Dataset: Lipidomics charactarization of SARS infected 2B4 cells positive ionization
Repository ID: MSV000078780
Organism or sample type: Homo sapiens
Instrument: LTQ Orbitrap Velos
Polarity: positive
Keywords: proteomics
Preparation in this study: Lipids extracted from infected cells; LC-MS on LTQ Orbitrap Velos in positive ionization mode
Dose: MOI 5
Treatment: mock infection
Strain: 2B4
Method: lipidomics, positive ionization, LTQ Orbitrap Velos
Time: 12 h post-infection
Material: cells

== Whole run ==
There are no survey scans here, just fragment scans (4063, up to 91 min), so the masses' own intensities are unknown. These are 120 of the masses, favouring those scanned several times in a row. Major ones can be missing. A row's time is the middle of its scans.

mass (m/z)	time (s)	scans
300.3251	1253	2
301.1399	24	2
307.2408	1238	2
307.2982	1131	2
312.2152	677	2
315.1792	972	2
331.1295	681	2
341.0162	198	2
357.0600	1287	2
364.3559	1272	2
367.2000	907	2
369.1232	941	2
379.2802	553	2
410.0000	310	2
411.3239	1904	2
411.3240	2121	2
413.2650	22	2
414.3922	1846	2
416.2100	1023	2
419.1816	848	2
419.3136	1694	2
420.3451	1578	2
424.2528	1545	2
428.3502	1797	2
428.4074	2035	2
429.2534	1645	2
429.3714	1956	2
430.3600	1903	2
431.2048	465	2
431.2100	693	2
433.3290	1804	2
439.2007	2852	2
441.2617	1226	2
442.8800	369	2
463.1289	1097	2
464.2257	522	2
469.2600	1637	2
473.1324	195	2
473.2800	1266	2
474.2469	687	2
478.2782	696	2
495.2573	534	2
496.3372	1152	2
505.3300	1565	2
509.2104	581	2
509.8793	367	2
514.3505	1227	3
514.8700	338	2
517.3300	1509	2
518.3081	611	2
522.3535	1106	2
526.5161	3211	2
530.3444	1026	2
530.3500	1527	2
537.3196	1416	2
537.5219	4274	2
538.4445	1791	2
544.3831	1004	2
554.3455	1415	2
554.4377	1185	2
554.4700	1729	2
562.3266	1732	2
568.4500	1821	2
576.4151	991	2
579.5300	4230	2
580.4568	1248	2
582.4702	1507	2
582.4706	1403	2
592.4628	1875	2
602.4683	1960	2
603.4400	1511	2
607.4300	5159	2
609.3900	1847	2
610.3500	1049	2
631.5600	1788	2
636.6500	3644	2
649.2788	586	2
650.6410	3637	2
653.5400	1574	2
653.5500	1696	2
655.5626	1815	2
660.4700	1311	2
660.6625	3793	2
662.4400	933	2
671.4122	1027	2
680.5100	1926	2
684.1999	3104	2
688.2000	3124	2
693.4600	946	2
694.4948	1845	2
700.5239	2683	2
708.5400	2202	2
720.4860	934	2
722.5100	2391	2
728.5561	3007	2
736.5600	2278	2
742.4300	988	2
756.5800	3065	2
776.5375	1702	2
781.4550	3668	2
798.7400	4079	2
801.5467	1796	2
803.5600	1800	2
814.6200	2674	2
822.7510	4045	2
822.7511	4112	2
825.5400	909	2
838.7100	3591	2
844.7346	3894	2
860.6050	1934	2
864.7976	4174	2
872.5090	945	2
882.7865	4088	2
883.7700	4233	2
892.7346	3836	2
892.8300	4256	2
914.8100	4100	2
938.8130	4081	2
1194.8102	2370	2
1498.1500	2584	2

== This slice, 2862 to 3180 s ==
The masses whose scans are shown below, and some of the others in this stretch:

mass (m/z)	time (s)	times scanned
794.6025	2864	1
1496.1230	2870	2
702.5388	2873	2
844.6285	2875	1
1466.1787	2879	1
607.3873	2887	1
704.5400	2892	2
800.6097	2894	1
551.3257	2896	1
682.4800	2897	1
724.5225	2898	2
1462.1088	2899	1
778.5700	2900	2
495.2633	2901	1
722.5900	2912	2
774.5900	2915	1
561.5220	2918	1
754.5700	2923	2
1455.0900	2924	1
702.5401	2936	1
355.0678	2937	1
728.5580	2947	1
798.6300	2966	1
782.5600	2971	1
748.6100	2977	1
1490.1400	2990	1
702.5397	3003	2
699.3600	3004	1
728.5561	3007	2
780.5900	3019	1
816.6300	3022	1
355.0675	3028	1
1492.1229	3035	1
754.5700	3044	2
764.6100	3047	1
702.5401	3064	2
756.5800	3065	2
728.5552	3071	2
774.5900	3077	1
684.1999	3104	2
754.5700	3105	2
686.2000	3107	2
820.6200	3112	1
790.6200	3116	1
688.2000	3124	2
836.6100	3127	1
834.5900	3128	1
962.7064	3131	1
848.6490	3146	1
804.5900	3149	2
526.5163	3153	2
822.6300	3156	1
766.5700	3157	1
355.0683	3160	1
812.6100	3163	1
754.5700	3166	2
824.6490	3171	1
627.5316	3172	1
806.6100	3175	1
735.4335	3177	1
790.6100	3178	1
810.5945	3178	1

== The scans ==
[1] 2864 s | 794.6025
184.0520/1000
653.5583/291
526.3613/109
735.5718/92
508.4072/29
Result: A weak lead: PC 38:3, C46H86NO8P, [M+H-H2O]+.
Fragment ions: m/z 653.5583 C40H78O4P+

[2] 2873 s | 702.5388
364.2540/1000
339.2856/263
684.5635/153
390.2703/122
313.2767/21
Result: The ion is C39H77NO7P+.

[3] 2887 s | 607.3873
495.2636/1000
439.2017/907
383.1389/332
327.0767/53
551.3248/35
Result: Ion C38H56O4P+, likely [M+H]+ of C38H55O4P; structure open.
Structure candidates for C38H55O4P [M+H]+, most likely first: CC(C)(C)c1ccc(OP(=O)(Oc2ccc(C(C)(C)C)cc2C(C)(C)C)Oc2ccc(C(C)(C)C)cc2C(C)(C)C)cc1 (in silico): 16%; (2-tert-butylphenyl) bis(2,4-ditert-butylphenyl) phosphate, CC(C)(C)c1ccc(OP(=O)(Oc2ccccc2C(C)(C)C)Oc2ccc(C(C)(C)C)cc2C(C)(C)C)c(C(C)(C)C)c1: 4%; other: 80%
Fragment ions: m/z 495.2636 C30H40O4P+; m/z 439.2017 C26H32O4P+; m/z 383.1389 C22H24O4P+; m/z 327.0767 C18H16O4P+

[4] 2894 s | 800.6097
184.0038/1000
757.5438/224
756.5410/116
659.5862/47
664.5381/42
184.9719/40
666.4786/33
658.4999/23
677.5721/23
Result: Tentative composition C45H87NO8P+. This scan alone may not settle the call.

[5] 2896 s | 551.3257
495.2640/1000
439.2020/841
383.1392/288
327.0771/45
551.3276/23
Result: Tentatively bis(2,4-ditert-butylphenyl) phenyl phosphate, CC(C)(C)c1ccc(OP(=O)(Oc2ccccc2)Oc2ccc(C(C)(C)C)cc2C(C)(C)C)c(C(C)(C)C)c1 or a related isomer (C34H47O4P, [M+H]+).
Structure candidates for C34H47O4P [M+H]+, most likely first: bis(2,4-ditert-butylphenyl) phenyl phosphate, CC(C)(C)c1ccc(OP(=O)(Oc2ccccc2)Oc2ccc(C(C)(C)C)cc2C(C)(C)C)c(C(C)(C)C)c1: 34%; other: 66%
Fragment ions: m/z 551.3276 C34H48O4P+ precursor; m/z 495.2640 C30H40O4P+ (C4H8 lost); m/z 439.2020 C26H32O4P+; m/z 383.1392 C22H24O4P+; m/z 327.0771 C18H16O4P+

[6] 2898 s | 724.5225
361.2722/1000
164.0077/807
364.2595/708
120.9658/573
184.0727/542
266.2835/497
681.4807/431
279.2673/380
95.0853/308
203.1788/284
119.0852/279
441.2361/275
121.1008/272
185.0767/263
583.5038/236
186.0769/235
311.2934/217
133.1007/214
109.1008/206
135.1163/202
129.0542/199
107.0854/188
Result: Tentative composition C41H75NO7P+.
Fragment ions: m/z 681.4807 C39H70O7P+ (C2H5N lost); m/z 364.2595 C18H39NO4P+; m/z 361.2722 C23H37O3+; m/z 311.2934 C20H39O2+; m/z 279.2673 C19H35O+; m/z 266.2835 C18H36N+; m/z 203.1788 C15H23+; m/z 184.0727 C5H15NO4P+; m/z 135.1163 C10H15+; m/z 133.1007 C10H13+; m/z 129.0542 C6H9O3+; m/z 121.1008 C9H13+; m/z 119.0852 C9H11+; m/z 109.1008 C8H13+; m/z 107.0854 C8H11+; m/z 95.0853 C7H11+

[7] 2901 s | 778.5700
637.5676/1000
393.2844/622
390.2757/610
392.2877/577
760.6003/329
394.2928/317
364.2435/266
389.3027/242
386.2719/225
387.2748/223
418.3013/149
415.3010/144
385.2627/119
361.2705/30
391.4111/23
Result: A weak lead: PE 40:4, C45H82NO8P, [M+H-H2O]+. This scan alone may not settle the call.
Fragment ions: m/z 637.5676 C40H78O3P+; m/z 394.2928 C23H40NO4+; m/z 390.2757 C20H41NO4P+; m/z 389.3027 C25H41O3+; m/z 387.2748 C24H37NO3+•

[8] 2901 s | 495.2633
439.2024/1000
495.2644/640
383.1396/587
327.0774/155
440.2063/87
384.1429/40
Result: Tentatively tris(4-tert-butylphenyl) phosphate, CC(C)(C)c1ccc(OP(=O)(Oc2ccc(C(C)(C)C)cc2)Oc2ccc(C(C)(C)C)cc2)cc1 or a related isomer (C30H39O4P, [M+H]+). Class: Organic phosphoric acids and derivatives.
Structure candidates for C30H39O4P [M+H]+, most likely first: tris(4-tert-butylphenyl) phosphate, CC(C)(C)c1ccc(OP(=O)(Oc2ccc(C(C)(C)C)cc2)Oc2ccc(C(C)(C)C)cc2)cc1: 33%; Tris(tert-butylphenyl) phosphate, CC(C)(C)c1ccccc1OP(=O)(Oc1ccccc1C(C)(C)C)Oc1ccccc1C(C)(C)C: 9%; tris[4-(2-methylpropyl)phenyl] phosphate, CC(C)Cc1ccc(OP(=O)(Oc2ccc(CC(C)C)cc2)Oc2ccc(CC(C)C)cc2)cc1: 6%; other: 52%
Fragment ions: m/z 495.2644 C30H40O4P+ precursor; m/z 439.2024 C26H32O4P+ (C4H8 lost); m/z 383.1396 C22H24O4P+; m/z 327.0774 C18H16O4P+

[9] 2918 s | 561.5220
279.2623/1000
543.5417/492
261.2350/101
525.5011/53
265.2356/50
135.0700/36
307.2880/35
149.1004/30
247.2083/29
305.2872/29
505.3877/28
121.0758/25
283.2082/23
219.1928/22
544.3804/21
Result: Tentative composition C37H69O3+. This scan alone may not settle the call. Some main peaks are unassigned, so the spectrum may be mixed.

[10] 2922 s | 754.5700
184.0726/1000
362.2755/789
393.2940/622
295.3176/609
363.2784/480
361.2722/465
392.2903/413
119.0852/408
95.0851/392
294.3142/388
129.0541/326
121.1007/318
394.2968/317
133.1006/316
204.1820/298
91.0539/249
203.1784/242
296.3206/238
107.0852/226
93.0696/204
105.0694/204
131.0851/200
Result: Tentative composition C43H81NO7P+. This scan alone may not settle the call.
Fragment ions: m/z 392.2903 C20H43NO4P+; m/z 361.2722 C23H37O3+; m/z 294.3142 C20H40N+; m/z 203.1784 C15H23+; m/z 184.0726 C5H15NO4P+; m/z 133.1006 C10H13+; m/z 131.0851 C10H11+; m/z 129.0541 C6H9O3+; m/z 121.1007 C9H13+; m/z 119.0852 C9H11+; m/z 107.0852 C8H11+; m/z 105.0694 C8H9+; m/z 95.0851 C7H11+; m/z 93.0696 C7H9+; m/z 91.0539 C7H7+

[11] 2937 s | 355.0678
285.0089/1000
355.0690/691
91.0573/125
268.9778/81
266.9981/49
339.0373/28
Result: Reads as siloxane background ion.

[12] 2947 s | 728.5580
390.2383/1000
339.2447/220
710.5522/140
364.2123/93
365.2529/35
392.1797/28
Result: Probably PE O-36:3, C41H78NO7P, as [M+H]+. This scan alone may not settle the call.
Fragment ions: m/z 390.2383 C19H37NO5P+

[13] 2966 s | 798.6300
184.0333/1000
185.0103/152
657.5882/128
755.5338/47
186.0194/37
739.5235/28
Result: Tentative composition C46H89NO7P+. This scan alone may not settle the call. Some main peaks are unassigned, so the spectrum may be mixed.

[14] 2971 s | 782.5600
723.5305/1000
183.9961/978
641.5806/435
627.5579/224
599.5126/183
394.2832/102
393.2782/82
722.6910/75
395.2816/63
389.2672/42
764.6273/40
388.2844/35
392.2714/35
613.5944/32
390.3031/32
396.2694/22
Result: A weak lead: PC 34:1, C42H82NO8P, [M+Na]+. This scan alone may not settle the call.
Fragment ions: m/z 723.5305 C42H76O7P+; m/z 641.5806 C41H78NaO3+; m/z 393.2782 C27H37O2+; m/z 389.2672 C24H37O4+

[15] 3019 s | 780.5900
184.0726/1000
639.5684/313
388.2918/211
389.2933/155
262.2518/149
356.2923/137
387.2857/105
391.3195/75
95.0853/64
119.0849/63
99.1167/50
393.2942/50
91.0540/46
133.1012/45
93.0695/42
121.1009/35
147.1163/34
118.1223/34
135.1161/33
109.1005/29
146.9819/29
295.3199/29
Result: Tentative composition C45H83NO7P+.
Fragment ions: m/z 639.5684 C43H75O3+; m/z 391.3195 C25H43O3+; m/z 356.2923 C24H38NO+; m/z 262.2518 C18H32N+; m/z 184.0726 C5H15NO4P+; m/z 133.1012 C10H13+; m/z 119.0849 C9H11+; m/z 99.1167 C7H15+; m/z 95.0853 C7H11+; m/z 93.0695 C7H9+; m/z 91.0540 C7H7+

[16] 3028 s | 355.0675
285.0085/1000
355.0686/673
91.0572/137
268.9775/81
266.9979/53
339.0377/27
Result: Reads as siloxane background ion.

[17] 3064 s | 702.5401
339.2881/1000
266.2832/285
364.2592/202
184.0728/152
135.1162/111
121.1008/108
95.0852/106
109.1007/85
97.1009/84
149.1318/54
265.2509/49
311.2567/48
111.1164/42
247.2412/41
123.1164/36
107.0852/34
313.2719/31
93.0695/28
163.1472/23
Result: Ion C39H77NO7P+, likely [M+H]+ of C39H76NO7P; structure open.
Fragment ions: m/z 364.2592 C18H39NO4P+; m/z 339.2881 C21H39O3+; m/z 311.2567 C19H35O3+; m/z 266.2832 C18H36N+; m/z 265.2509 C18H33O+; m/z 247.2412 C18H31+; m/z 184.0728 C5H15NO4P+; m/z 149.1318 C11H17+; m/z 135.1162 C10H15+; m/z 121.1008 C9H13+; m/z 111.1164 C8H15+; m/z 109.1007 C8H13+; m/z 97.1009 C7H13+; m/z 95.0852 C7H11+

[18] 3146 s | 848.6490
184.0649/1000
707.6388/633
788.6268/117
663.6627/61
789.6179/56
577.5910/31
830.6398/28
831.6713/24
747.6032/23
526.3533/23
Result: Tentative composition C50H91NO7P+.
Fragment ions: m/z 788.6268 C48H87NO5P+ (C2H4O2 lost); m/z 663.6627 C44H87O3+

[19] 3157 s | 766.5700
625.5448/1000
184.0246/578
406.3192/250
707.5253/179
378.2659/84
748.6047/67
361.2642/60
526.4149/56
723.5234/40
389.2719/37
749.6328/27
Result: Tentative composition C44H81NO7P+. Class: Glycerophospholipids.

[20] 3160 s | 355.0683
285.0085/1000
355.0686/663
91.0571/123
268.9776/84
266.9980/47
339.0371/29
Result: Reads as siloxane background ion.

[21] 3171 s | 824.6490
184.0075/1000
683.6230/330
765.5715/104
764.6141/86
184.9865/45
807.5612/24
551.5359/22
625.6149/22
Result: Tentative composition C48H91NO7P+. This scan alone may not settle the call.

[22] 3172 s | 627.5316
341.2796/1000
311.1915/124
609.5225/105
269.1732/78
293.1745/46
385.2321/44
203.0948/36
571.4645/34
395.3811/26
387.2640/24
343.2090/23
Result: Tentative composition C41H71O4+. This scan alone may not settle the call. Some main peaks are unassigned, so the spectrum may be mixed.

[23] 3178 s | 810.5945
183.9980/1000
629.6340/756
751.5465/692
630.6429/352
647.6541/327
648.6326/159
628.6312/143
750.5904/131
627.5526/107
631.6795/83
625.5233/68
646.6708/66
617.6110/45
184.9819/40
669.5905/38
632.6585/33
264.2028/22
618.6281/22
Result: Tentative composition C46H85NO8P+. This scan alone may not settle the call.

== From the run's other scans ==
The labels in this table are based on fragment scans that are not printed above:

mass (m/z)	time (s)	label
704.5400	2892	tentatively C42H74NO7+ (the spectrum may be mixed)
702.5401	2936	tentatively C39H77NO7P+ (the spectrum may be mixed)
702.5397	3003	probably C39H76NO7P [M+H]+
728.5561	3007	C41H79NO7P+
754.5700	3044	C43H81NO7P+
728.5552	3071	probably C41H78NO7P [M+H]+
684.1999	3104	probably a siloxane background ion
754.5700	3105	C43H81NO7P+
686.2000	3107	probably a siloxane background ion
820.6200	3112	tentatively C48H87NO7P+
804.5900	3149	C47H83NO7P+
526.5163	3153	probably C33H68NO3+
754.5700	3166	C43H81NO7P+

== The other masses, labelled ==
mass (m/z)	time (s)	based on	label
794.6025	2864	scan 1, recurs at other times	tentatively PC 38:3, C46H86NO8P [M+H-H2O]+ (perhaps background, or a peak's tail)
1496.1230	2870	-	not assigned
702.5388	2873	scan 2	probably C39H77NO7P+
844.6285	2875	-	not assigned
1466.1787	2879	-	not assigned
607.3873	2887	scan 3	probably C38H55O4P [M+H]+
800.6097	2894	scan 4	tentatively C45H87NO8P+
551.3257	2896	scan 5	tentatively bis(2,4-ditert-butylphenyl) phenyl phosphate or an isomer, C34H47O4P [M+H]+, usually a lab contaminant
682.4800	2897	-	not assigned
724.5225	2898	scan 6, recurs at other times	tentatively C41H75NO7P+ (perhaps background, or a peak's tail)
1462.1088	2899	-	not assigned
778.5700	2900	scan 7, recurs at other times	tentatively PE 40:4, C45H82NO8P [M+H-H2O]+ (perhaps background, or a peak's tail)
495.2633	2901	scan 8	tentatively tris(4-tert-butylphenyl) phosphate or an isomer, C30H39O4P [M+H]+, usually a lab contaminant
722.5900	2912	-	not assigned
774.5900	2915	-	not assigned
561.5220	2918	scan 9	tentatively C37H69O3+ (the spectrum may be mixed)
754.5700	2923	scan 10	tentatively C43H81NO7P+
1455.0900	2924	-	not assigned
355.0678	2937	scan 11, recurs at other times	probably a siloxane background ion (perhaps background, or a peak's tail)
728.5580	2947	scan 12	likely PE O-36:3, C41H78NO7P [M+H]+
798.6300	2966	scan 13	tentatively C46H89NO7P+ (the spectrum may be mixed)
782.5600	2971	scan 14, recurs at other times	tentatively PC 34:1, C42H82NO8P [M+Na]+ (perhaps background, or a peak's tail)
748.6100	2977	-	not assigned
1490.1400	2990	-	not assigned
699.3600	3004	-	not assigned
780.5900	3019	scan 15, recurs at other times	tentatively C45H83NO7P+ (perhaps background, or a peak's tail)
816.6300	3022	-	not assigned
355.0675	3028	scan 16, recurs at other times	probably a siloxane background ion (perhaps background, or a peak's tail)
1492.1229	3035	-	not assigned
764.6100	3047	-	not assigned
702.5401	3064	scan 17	probably C39H76NO7P [M+H]+
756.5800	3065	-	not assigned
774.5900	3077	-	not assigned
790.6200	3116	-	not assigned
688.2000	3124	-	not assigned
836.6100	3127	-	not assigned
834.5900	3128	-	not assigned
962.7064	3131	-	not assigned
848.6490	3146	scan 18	tentatively C50H91NO7P+
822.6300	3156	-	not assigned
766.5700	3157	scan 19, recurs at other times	tentatively C44H81NO7P+ (perhaps background, or a peak's tail)
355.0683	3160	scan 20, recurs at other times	probably a siloxane background ion (perhaps background, or a peak's tail)
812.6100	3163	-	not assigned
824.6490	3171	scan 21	tentatively C48H91NO7P+
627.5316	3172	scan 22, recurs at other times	tentatively C41H71O4+ (the spectrum may be mixed) (perhaps background, or a peak's tail)
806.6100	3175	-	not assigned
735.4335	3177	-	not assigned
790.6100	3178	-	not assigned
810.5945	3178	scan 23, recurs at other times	tentatively C46H85NO8P+ (perhaps background, or a peak's tail)